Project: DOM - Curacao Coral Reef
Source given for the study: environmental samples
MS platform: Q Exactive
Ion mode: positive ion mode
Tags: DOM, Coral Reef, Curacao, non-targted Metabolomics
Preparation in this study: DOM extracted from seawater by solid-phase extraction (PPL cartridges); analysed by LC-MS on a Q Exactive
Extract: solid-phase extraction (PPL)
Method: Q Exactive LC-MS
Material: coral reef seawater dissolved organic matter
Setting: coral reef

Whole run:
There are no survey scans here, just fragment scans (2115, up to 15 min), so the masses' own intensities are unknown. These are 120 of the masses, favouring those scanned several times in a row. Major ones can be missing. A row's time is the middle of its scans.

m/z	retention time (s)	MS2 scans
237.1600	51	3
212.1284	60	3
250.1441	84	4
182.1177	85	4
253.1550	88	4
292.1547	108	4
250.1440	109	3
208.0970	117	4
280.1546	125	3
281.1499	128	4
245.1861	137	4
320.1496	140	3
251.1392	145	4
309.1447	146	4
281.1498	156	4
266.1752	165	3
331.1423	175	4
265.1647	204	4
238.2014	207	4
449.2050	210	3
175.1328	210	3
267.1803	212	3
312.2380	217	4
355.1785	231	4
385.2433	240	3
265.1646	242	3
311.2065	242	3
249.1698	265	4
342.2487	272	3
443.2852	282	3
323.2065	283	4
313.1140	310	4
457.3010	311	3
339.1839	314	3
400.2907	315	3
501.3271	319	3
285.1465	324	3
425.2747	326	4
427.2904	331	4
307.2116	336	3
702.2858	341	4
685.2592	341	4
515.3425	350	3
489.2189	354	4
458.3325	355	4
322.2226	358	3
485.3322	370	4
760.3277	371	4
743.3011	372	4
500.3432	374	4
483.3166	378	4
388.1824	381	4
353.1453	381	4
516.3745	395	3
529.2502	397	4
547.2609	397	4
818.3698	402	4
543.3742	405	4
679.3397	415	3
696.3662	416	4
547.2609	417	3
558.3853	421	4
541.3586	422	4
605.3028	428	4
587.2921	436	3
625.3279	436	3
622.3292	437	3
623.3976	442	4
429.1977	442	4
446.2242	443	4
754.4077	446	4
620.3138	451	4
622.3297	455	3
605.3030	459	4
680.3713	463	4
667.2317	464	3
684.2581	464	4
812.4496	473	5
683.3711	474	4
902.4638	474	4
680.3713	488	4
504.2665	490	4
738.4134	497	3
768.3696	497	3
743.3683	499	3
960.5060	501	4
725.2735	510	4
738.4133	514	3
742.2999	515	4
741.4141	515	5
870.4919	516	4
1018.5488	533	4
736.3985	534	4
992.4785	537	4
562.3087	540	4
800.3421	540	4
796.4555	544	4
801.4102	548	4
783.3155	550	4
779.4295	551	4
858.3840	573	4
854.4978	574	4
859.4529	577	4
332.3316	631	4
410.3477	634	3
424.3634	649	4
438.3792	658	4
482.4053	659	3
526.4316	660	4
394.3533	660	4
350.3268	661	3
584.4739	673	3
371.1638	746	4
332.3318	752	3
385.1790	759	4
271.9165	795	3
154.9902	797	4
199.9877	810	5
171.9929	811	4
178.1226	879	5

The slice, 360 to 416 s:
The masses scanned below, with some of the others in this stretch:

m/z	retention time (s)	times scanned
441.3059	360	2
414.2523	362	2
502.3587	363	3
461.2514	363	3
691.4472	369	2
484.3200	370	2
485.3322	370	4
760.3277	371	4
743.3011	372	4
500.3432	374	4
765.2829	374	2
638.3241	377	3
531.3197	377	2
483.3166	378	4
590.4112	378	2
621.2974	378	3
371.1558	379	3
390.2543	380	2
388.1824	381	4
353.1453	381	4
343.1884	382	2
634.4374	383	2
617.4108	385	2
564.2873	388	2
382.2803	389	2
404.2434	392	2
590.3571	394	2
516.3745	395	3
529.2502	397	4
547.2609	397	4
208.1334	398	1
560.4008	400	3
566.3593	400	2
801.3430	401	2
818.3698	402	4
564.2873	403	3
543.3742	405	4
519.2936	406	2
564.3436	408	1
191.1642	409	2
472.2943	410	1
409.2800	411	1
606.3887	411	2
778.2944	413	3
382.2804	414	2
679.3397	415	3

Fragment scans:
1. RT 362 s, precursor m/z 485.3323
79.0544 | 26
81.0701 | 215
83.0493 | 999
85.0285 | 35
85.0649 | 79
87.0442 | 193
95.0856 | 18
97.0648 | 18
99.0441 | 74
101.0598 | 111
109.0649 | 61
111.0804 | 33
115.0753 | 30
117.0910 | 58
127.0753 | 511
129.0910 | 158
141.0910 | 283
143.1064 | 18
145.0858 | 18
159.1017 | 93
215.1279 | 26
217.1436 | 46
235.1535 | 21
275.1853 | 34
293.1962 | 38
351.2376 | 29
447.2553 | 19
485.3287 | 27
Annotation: Likely formula C23H48O10 ([M+H]+, ion C23H49O10+). Estimated probability 0.93.
Assigned peaks:
- 485.3287 C23H49O10+ (precursor)
- 217.1436 C11H21O4+
- 159.1017 C8H15O3+
- 141.0910 C8H13O2+
- 129.0910 C7H13O2+
- 127.0753 C7H11O2+
- 117.0910 C6H13O2+
- 109.0649 C7H9O+
- 101.0598 C5H9O2+
- 99.0441 C5H7O2+
- 87.0442 C4H7O2+
- 85.0649 C5H9O+
- 83.0493 C5H7O+
- 81.0701 C6H9+

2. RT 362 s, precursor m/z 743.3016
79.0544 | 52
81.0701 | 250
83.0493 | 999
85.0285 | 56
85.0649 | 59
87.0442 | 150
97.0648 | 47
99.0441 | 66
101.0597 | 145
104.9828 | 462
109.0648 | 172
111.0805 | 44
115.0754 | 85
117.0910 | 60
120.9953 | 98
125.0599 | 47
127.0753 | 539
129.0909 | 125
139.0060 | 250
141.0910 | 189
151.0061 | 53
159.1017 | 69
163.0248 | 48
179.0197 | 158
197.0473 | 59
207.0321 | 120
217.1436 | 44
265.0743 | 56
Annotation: Ion C32H55O15S2+; neutral C32H54O15S2, RDBE 6; structure open.
Assigned peaks:
- 265.0743 C10H17O6S+
- 217.1436 C11H21O4+
- 207.0321 C7H11O5S+
- 197.0473 C6H13O5S+
- 159.1017 C8H15O3+
- 151.0061 C4H7O4S+
- 141.0910 C8H13O2+
- 139.0060 C3H7O4S+
- 129.0909 C7H13O2+
- 127.0753 C7H11O2+
- 125.0599 C7H9O2+
- 120.9953 C3H5O3S+
- 117.0910 C6H13O2+
- 115.0754 C6H11O2+
- 111.0805 C7H11O+
- 109.0648 C7H9O+
- 101.0597 C5H9O2+
- 99.0441 C5H7O2+
- 97.0648 C6H9O+
- 87.0442 C4H7O2+
- 85.0649 C5H9O+
- 85.0285 C4H5O2+
- 83.0493 C5H7O+
- 81.0701 C6H9+
- 79.0544 C6H7+

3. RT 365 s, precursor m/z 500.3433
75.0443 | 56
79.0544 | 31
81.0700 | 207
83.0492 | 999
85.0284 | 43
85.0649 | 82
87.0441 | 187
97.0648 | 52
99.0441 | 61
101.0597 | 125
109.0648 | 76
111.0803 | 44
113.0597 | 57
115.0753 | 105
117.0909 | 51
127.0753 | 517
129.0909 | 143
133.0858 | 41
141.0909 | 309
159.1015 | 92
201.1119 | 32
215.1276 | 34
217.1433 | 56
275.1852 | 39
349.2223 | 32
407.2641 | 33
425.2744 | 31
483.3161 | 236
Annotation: Likely formula C23H46O10 ([M+NH4]+, ion C23H50NO10+). Estimated probability 0.92.
Assigned peaks:
- 483.3161 C23H47O10+ loss of NH3
- 217.1433 C11H21O4+
- 159.1015 C8H15O3+
- 141.0909 C8H13O2+
- 133.0858 C6H13O3+
- 129.0909 C7H13O2+
- 127.0753 C7H11O2+
- 117.0909 C6H13O2+
- 115.0753 C6H11O2+
- 113.0597 C6H9O2+
- 111.0803 C7H11O+
- 109.0648 C7H9O+
- 101.0597 C5H9O2+
- 99.0441 C5H7O2+
- 97.0648 C6H9O+
- 87.0441 C4H7O2+
- 85.0649 C5H9O+
- 85.0284 C4H5O2+
- 83.0492 C5H7O+
- 81.0700 C6H9+
- 75.0443 C3H7O2+

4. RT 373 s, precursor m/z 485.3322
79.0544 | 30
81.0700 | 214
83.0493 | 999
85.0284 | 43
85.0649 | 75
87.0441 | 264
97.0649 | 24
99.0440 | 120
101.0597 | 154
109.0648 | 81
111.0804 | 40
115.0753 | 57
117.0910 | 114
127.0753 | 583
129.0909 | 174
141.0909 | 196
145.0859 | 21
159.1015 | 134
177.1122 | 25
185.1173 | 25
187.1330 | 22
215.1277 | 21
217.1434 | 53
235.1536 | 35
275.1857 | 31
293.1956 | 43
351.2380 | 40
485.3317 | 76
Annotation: Likely formula C23H48O10 ([M+H]+, ion C23H49O10+). Estimated probability 0.93. Class: Organooxygen compounds.
Assigned peaks:
- 485.3317 C23H49O10+ (precursor)
- 351.2380 C17H35O7+
- 293.1956 C14H29O6+
- 217.1434 C11H21O4+
- 159.1015 C8H15O3+
- 141.0909 C8H13O2+
- 129.0909 C7H13O2+
- 127.0753 C7H11O2+
- 117.0910 C6H13O2+
- 115.0753 C6H11O2+
- 111.0804 C7H11O+
- 109.0648 C7H9O+
- 101.0597 C5H9O2+
- 99.0440 C5H7O2+
- 87.0441 C4H7O2+
- 85.0649 C5H9O+
- 85.0284 C4H5O2+
- 83.0493 C5H7O+
- 81.0700 C6H9+

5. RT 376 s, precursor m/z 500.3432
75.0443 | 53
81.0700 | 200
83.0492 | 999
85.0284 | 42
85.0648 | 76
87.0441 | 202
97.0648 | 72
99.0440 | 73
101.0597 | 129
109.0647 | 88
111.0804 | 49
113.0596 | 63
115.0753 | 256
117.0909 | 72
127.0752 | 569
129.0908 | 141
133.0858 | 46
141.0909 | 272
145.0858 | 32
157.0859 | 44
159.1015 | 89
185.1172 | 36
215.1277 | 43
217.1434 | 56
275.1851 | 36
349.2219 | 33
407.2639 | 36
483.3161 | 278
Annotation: Likely formula C23H46O10 ([M+NH4]+, ion C23H50NO10+). Estimated probability 0.92.
Assigned peaks:
- 483.3161 C23H47O10+ loss of NH3
- 217.1434 C11H21O4+
- 215.1277 C11H19O4+
- 159.1015 C8H15O3+
- 157.0859 C8H13O3+
- 141.0909 C8H13O2+
- 133.0858 C6H13O3+
- 129.0908 C7H13O2+
- 127.0752 C7H11O2+
- 117.0909 C6H13O2+
- 115.0753 C6H11O2+
- 113.0596 C6H9O2+
- 111.0804 C7H11O+
- 109.0647 C7H9O+
- 101.0597 C5H9O2+
- 99.0440 C5H7O2+
- 97.0648 C6H9O+
- 87.0441 C4H7O2+
- 85.0648 C5H9O+
- 85.0284 C4H5O2+
- 83.0492 C5H7O+
- 81.0700 C6H9+
- 75.0443 C3H7O2+

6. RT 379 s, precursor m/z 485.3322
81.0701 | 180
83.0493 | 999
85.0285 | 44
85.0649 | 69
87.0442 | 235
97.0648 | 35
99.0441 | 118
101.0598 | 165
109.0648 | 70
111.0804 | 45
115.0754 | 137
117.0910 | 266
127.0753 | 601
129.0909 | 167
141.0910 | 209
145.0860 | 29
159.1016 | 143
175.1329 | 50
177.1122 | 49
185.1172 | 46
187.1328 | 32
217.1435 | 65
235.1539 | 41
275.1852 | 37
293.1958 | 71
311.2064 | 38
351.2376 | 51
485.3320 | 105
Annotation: Likely formula C23H48O10 ([M+H]+, ion C23H49O10+). Estimated probability 0.93. Class: Organooxygen compounds.
Assigned peaks:
- 485.3320 C23H49O10+ (precursor)
- 351.2376 C17H35O7+
- 293.1958 C14H29O6+
- 235.1539 C11H23O5+
- 217.1435 C11H21O4+
- 185.1172 C10H17O3+
- 177.1122 C8H17O4+
- 175.1329 C9H19O3+
- 159.1016 C8H15O3+
- 141.0910 C8H13O2+
- 129.0909 C7H13O2+
- 127.0753 C7H11O2+
- 117.0910 C6H13O2+
- 115.0754 C6H11O2+
- 111.0804 C7H11O+
- 109.0648 C7H9O+
- 101.0598 C5H9O2+
- 99.0441 C5H7O2+
- 87.0442 C4H7O2+
- 85.0649 C5H9O+
- 85.0285 C4H5O2+
- 83.0493 C5H7O+
- 81.0701 C6H9+

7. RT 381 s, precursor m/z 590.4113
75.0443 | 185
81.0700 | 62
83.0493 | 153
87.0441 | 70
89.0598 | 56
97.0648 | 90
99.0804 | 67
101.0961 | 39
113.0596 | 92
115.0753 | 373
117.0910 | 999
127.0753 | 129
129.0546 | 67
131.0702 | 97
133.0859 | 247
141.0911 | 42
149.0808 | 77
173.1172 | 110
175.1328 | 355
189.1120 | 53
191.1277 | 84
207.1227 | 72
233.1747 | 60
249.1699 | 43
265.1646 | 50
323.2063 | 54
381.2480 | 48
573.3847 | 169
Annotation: Likely formula C27H56O12 ([M+NH4]+, ion C27H60NO12+). Estimated probability 0.98.
Assigned peaks:
- 573.3847 C27H57O12+ loss of NH3
- 323.2063 C15H31O7+
- 265.1646 C12H25O6+
- 249.1699 C12H25O5+
- 233.1747 C12H25O4+
- 207.1227 C9H19O5+
- 191.1277 C9H19O4+
- 189.1120 C9H17O4+
- 175.1328 C9H19O3+
- 173.1172 C9H17O3+
- 149.0808 C6H13O4+
- 141.0911 C8H13O2+
- 133.0859 C6H13O3+
- 131.0702 C6H11O3+
- 129.0546 C6H9O3+
- 127.0753 C7H11O2+
- 117.0910 C6H13O2+
- 115.0753 C6H11O2+
- 113.0596 C6H9O2+
- 99.0804 C6H11O+
- 97.0648 C6H9O+
- 89.0598 C4H9O2+
- 87.0441 C4H7O2+
- 83.0493 C5H7O+
- 81.0700 C6H9+
- 75.0443 C3H7O2+

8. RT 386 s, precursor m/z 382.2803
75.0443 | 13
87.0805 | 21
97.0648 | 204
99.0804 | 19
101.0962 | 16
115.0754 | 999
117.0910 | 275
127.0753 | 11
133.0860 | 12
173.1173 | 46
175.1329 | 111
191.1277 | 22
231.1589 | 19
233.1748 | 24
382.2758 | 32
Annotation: Likely formula C18H36O7 ([M+NH4]+, ion C18H40NO7+). Estimated probability 0.99. Class: Organooxygen compounds.
Structure candidates for C18H36O7 [M+NH4]+, most likely first:
- 0.07 CC(O)COC(C)COC(C)COC(C)COC(C)COCC1CO1 (in silico)
- 0.04 CC(O)COC(C)COCC(C)OCC(C)OCC1COC(C)(C)O1
- 0.03 CC(=O)COCC(C)OCC(C)OCC(C)OCC(C)OCC(C)O (in silico)
- 0.86 not listed
Assigned peaks:
- 382.2758 C18H40NO7+ (precursor)
- 175.1329 C9H19O3+
- 173.1173 C9H17O3+
- 117.0910 C6H13O2+
- 115.0754 C6H11O2+
- 97.0648 C6H9O+

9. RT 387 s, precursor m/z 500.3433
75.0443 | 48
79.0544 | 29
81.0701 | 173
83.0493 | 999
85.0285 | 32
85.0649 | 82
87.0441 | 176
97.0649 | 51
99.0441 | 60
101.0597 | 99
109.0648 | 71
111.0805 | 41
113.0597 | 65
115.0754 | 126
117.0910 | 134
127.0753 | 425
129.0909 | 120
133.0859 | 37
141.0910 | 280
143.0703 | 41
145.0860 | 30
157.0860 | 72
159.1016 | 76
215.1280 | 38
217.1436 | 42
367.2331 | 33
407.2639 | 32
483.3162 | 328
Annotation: Likely formula C23H46O10 ([M+NH4]+, ion C23H50NO10+). Estimated probability 0.92.
Assigned peaks:
- 483.3162 C23H47O10+ loss of NH3
- 217.1436 C11H21O4+
- 159.1016 C8H15O3+
- 157.0860 C8H13O3+
- 143.0703 C7H11O3+
- 141.0910 C8H13O2+
- 129.0909 C7H13O2+
- 127.0753 C7H11O2+
- 117.0910 C6H13O2+
- 115.0754 C6H11O2+
- 113.0597 C6H9O2+
- 111.0805 C7H11O+
- 109.0648 C7H9O+
- 101.0597 C5H9O2+
- 99.0441 C5H7O2+
- 97.0649 C6H9O+
- 87.0441 C4H7O2+
- 85.0649 C5H9O+
- 83.0493 C5H7O+
- 81.0701 C6H9+
- 75.0443 C3H7O2+

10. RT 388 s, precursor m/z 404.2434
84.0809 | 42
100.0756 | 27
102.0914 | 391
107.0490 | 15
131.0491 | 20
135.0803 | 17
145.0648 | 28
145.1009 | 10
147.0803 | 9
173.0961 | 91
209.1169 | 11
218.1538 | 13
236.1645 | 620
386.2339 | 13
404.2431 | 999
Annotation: Likely formula C23H33NO5 ([M+H]+, ion C23H34NO5+). Estimated probability 1.00.
Structure candidates for C23H33NO5 [M+H]+, most likely first:
- 0.14 CN(C)CC(O)COc1ccc(C(C)(C)c2ccc(OCC(O)CO)cc2)cc1 (in silico)
- 0.07 CCNCC(O)COc1ccc(C(C)(C)c2ccc(OCC(O)CO)cc2)cc1 (in silico)
- 0.79 not listed
Assigned peaks:
- 404.2431 C23H34NO5+ (precursor)
- 236.1645 C14H22NO2+
- 173.0961 C12H13O+
- 145.0648 C10H9O+
- 102.0914 C5H12NO+
- 100.0756 C5H10NO+
- 84.0809 C5H10N+

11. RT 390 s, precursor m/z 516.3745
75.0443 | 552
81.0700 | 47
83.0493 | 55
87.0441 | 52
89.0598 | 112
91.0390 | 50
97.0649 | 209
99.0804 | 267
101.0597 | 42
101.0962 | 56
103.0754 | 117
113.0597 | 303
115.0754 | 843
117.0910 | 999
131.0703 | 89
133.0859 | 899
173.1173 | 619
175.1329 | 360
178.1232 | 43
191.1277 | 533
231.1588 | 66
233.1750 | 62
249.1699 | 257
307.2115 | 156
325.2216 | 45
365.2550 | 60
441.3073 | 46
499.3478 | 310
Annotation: Likely formula C24H50O10 ([M+NH4]+, ion C24H54NO10+). Estimated probability 0.95.
Assigned peaks:
- 499.3478 C24H51O10+ loss of NH3
- 441.3073 C21H45O9+ loss of C3H9NO
- 325.2216 C15H33O7+
- 249.1699 C12H25O5+
- 233.1750 C12H25O4+
- 231.1588 C12H23O4+
- 191.1277 C9H19O4+
- 178.1232 C11H16NO+
- 175.1329 C9H19O3+
- 173.1173 C9H17O3+
- 133.0859 C6H13O3+
- 131.0703 C6H11O3+
- 117.0910 C6H13O2+
- 115.0754 C6H11O2+
- 113.0597 C6H9O2+
- 103.0754 C5H11O2+
- 101.0962 C6H13O+
- 101.0597 C5H9O2+
- 99.0804 C6H11O+
- 97.0649 C6H9O+
- 91.0390 C3H7O3+
- 89.0598 C4H9O2+
- 87.0441 C4H7O2+
- 83.0493 C5H7O+
- 81.0700 C6H9+
- 75.0443 C3H7O2+

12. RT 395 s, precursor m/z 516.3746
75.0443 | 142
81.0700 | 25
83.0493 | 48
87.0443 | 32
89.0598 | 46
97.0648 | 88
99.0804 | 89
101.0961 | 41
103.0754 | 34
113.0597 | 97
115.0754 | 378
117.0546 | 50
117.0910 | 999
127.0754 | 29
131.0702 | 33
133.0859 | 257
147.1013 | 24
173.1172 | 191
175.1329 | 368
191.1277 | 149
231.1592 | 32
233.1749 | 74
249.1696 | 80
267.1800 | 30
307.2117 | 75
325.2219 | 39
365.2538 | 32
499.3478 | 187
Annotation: Likely formula C24H50O10 ([M+NH4]+, ion C24H54NO10+). Estimated probability 0.97.
Assigned peaks:
- 499.3478 C24H51O10+ loss of NH3
- 249.1696 C12H25O5+
- 233.1749 C12H25O4+
- 191.1277 C9H19O4+
- 175.1329 C9H19O3+
- 173.1172 C9H17O3+
- 133.0859 C6H13O3+
- 117.0910 C6H13O2+
- 117.0546 C5H9O3+
- 115.0754 C6H11O2+
- 113.0597 C6H9O2+
- 101.0961 C6H13O+
- 99.0804 C6H11O+
- 97.0648 C6H9O+
- 89.0598 C4H9O2+
- 83.0493 C5H7O+
- 75.0443 C3H7O2+

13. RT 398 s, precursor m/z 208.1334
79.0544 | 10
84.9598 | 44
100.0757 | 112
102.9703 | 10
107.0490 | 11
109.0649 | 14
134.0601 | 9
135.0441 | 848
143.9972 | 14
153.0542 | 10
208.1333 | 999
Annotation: Composition C12H18NO2+; not identified further. Estimated probability 1.00. Class: Benzene and substituted derivatives.
Assigned peaks:
- 208.1333 C12H18NO2+ (precursor)
- 135.0441 C8H7O2+ loss of C4H11N
- 100.0757 C5H10NO+

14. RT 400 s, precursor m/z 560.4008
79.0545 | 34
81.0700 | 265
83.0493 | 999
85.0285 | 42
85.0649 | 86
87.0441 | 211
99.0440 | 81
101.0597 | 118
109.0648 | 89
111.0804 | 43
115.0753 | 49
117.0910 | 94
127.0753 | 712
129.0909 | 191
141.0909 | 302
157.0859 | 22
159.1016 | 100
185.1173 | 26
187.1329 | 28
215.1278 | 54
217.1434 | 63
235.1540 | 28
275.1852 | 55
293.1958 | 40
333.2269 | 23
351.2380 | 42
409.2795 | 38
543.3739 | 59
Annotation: Likely formula C26H54O11 ([M+NH4]+, ion C26H58NO11+). Estimated probability 0.96.
Assigned peaks:
- 543.3739 C26H55O11+ loss of NH3
- 293.1958 C14H29O6+
- 275.1852 C14H27O5+
- 217.1434 C11H21O4+
- 215.1278 C11H19O4+
- 159.1016 C8H15O3+
- 141.0909 C8H13O2+
- 129.0909 C7H13O2+
- 127.0753 C7H11O2+
- 117.0910 C6H13O2+
- 115.0753 C6H11O2+
- 111.0804 C7H11O+
- 109.0648 C7H9O+
- 101.0597 C5H9O2+
- 99.0440 C5H7O2+
- 87.0441 C4H7O2+
- 85.0649 C5H9O+
- 85.0285 C4H5O2+
- 83.0493 C5H7O+
- 81.0700 C6H9+

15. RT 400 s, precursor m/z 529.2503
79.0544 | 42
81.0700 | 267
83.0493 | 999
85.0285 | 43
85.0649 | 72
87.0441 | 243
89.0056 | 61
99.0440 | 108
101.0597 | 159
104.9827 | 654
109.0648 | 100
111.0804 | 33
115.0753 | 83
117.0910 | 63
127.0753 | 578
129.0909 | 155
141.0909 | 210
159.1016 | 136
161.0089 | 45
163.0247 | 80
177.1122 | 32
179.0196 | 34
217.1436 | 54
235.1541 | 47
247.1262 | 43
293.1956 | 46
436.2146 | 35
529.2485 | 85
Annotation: Level 4: C22H41O14+.
Assigned peaks:
- 529.2485 C22H41O14+ (precursor)
- 293.1956 C14H29O6+
- 235.1541 C11H23O5+
- 217.1436 C11H21O4+
- 163.0247 C5H7O6+
- 161.0089 C5H5O6+
- 159.1016 C8H15O3+
- 141.0909 C8H13O2+
- 129.0909 C7H13O2+
- 127.0753 C7H11O2+
- 117.0910 C6H13O2+
- 115.0753 C6H11O2+
- 109.0648 C7H9O+
- 104.9827 C2HO5+
- 101.0597 C5H9O2+
- 99.0440 C5H7O2+
- 87.0441 C4H7O2+
- 85.0649 C5H9O+
- 85.0285 C4H5O2+
- 83.0493 C5H7O+
- 81.0700 C6H9+
- 79.0544 C6H7+

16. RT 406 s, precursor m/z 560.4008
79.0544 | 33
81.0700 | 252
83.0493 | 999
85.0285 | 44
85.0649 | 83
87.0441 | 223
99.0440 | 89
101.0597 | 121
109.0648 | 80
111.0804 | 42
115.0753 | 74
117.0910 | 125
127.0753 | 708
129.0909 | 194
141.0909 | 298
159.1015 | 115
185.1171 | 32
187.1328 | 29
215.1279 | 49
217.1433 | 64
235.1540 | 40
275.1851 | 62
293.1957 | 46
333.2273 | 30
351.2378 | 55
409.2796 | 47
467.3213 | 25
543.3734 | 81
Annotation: Likely formula C26H54O11 ([M+NH4]+, ion C26H58NO11+). Estimated probability 0.96.
Assigned peaks:
- 543.3734 C26H55O11+ loss of NH3
- 293.1957 C14H29O6+
- 275.1851 C14H27O5+
- 217.1433 C11H21O4+
- 215.1279 C11H19O4+
- 159.1015 C8H15O3+
- 141.0909 C8H13O2+
- 129.0909 C7H13O2+
- 127.0753 C7H11O2+
- 117.0910 C6H13O2+
- 115.0753 C6H11O2+
- 111.0804 C7H11O+
- 109.0648 C7H9O+
- 101.0597 C5H9O2+
- 99.0440 C5H7O2+
- 87.0441 C4H7O2+
- 85.0649 C5H9O+
- 85.0285 C4H5O2+
- 83.0493 C5H7O+
- 81.0700 C6H9+

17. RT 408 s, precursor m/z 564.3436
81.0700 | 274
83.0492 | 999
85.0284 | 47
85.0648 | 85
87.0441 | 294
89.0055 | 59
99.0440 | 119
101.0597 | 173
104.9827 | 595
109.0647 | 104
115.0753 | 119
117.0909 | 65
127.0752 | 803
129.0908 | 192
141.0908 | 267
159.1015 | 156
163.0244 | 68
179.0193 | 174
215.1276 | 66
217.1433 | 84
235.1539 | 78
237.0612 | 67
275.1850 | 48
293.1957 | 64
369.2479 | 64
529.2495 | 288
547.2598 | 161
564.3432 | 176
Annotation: Best ion formula, uncertain: C33H46N3O5+. Estimated probability 0.56.
Assigned peaks:
- 564.3432 C33H46N3O5+ (precursor)
- 275.1850 C14H27O5+
- 235.1539 C11H23O5+
- 217.1433 C11H21O4+
- 215.1276 C11H19O4+
- 159.1015 C8H15O3+
- 141.0908 C8H13O2+
- 129.0908 C7H13O2+
- 127.0752 C7H11O2+
- 117.0909 C6H13O2+
- 115.0753 C6H11O2+
- 109.0647 C7H9O+
- 104.9827 C2HO5+
- 101.0597 C5H9O2+
- 99.0440 C5H7O2+
- 87.0441 C4H7O2+
- 85.0648 C5H9O+
- 85.0284 C4H5O2+
- 83.0492 C5H7O+
- 81.0700 C6H9+

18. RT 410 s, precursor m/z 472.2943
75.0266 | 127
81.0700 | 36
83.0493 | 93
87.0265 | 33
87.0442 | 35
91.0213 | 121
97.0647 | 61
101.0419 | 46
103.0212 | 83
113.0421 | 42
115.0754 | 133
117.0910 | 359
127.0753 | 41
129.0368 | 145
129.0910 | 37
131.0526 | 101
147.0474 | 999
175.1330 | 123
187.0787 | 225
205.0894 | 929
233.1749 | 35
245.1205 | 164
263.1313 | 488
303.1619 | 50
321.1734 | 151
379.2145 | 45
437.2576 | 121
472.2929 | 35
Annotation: Best ion formula, uncertain: C21H46NO8S+. Estimated probability 0.61.
Assigned peaks:
- 472.2929 C21H46NO8S+ (precursor)
- 437.2576 C21H41O7S+ loss of H2O + NH3
- 379.2145 C18H35O6S+
- 245.1205 C12H21O3S+
- 205.0894 C9H17O3S+
- 187.0787 C9H15O2S+
- 175.1330 C9H19O3+
- 147.0474 C6H11O2S+
- 131.0526 C6H11OS+
- 129.0368 C6H9OS+
- 127.0753 C7H11O2+
- 117.0910 C6H13O2+
- 115.0754 C6H11O2+
- 113.0421 C6H9S+
- 103.0212 C4H7OS+
- 101.0419 C5H9S+
- 97.0647 C6H9O+
- 91.0213 C3H7OS+
- 83.0493 C5H7O+
- 75.0266 C3H7S+

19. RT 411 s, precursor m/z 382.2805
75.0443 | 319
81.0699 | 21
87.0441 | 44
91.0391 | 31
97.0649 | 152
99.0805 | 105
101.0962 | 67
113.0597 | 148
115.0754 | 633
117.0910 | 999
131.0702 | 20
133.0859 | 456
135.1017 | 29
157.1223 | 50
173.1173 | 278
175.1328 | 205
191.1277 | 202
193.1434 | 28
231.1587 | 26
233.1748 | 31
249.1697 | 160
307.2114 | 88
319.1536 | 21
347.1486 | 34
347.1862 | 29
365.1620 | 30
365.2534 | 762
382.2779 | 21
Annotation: Likely formula C18H36O7 ([M+NH4]+, ion C18H40NO7+). Estimated probability 0.99.
Assigned peaks:
- 382.2779 C18H40NO7+ (precursor)
- 365.2534 C18H37O7+ loss of NH3
- 307.2114 C15H31O6+ loss of C3H9NO
- 249.1697 C12H25O5+
- 191.1277 C9H19O4+
- 175.1328 C9H19O3+
- 173.1173 C9H17O3+
- 157.1223 C9H17O2+
- 133.0859 C6H13O3+
- 117.0910 C6H13O2+
- 115.0754 C6H11O2+
- 113.0597 C6H9O2+
- 101.0962 C6H13O+
- 99.0805 C6H11O+
- 97.0649 C6H9O+
- 87.0441 C4H7O2+
- 75.0443 C3H7O2+

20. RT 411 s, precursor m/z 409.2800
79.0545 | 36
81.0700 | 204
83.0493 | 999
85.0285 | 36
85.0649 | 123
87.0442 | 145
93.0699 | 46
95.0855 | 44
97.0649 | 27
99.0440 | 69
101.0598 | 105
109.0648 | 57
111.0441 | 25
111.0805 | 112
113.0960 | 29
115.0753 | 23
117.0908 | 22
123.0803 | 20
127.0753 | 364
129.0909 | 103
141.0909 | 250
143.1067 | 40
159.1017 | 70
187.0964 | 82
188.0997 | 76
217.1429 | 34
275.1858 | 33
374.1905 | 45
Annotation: Likely formula C20H40O8 ([M+H]+, ion C20H41O8+). Estimated probability 0.90. Class: Organooxygen compounds.
Assigned peaks:
- 187.0964 C9H15O4+
- 159.1017 C8H15O3+
- 143.1067 C8H15O2+
- 141.0909 C8H13O2+
- 129.0909 C7H13O2+
- 127.0753 C7H11O2+
- 111.0805 C7H11O+
- 109.0648 C7H9O+
- 101.0598 C5H9O2+
- 99.0440 C5H7O2+
- 95.0855 C7H11+
- 93.0699 C7H9+
- 87.0442 C4H7O2+
- 85.0649 C5H9O+
- 83.0493 C5H7O+
- 81.0700 C6H9+

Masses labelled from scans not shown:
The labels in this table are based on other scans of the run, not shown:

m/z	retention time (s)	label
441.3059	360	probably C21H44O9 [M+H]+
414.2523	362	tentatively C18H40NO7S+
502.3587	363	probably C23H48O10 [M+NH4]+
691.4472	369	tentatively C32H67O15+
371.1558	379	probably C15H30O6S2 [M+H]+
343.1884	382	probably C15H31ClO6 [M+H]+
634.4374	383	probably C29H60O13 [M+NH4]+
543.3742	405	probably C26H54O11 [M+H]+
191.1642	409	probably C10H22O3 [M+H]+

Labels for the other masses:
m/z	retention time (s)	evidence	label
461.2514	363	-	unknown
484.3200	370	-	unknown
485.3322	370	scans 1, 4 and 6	probably C23H48O10 [M+H]+
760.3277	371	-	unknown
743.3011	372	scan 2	C32H55O15S2+
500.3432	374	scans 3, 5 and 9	probably C23H46O10 [M+NH4]+
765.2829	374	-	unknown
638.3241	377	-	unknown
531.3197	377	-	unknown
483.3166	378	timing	probably [M+H]+ of the molecule that gives 500.3432 (C23H46O10)
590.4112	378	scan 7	probably C27H56O12 [M+NH4]+
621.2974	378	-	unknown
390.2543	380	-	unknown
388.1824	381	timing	probably [M+NH4]+ of the molecule that gives 371.1558 (C15H30O6S2)
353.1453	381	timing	probably [M+H-H2O]+ of the molecule that gives 371.1558 (C15H30O6S2)
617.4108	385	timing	probably [M+H]+ of the molecule that gives 634.4374 (C29H60O13)
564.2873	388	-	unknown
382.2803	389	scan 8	probably C18H36O7 [M+NH4]+
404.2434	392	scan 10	probably C23H33NO5 [M+H]+
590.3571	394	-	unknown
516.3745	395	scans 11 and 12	probably C24H50O10 [M+NH4]+
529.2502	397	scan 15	C22H41O14+
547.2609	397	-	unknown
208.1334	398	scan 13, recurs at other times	C12H18NO2+ (perhaps background, or a peak's tail)
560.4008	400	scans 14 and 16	probably C26H54O11 [M+NH4]+
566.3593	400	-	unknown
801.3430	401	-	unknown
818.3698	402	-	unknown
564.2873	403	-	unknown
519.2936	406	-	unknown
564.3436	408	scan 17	tentatively C33H46N3O5+
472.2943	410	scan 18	tentatively C21H46NO8S+
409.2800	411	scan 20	probably C20H40O8 [M+H]+
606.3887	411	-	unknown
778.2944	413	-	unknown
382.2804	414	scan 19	probably C18H36O7 [M+NH4]+
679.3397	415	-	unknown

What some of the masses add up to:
- At 374 s, 2 masses probably come from one molecule, C23H46O10: 500.3432 [M+NH4]+ and 483.3166 [M+H]+.
- At 379 s, 3 masses probably come from one molecule, C15H30O6S2: 371.1558 [M+H]+, 388.1824 [M+NH4]+ and 353.1453 [M+H-H2O]+.
- At 383 s, 2 masses probably come from one molecule, C29H60O13: 634.4374 [M+NH4]+ and 617.4108 [M+H]+.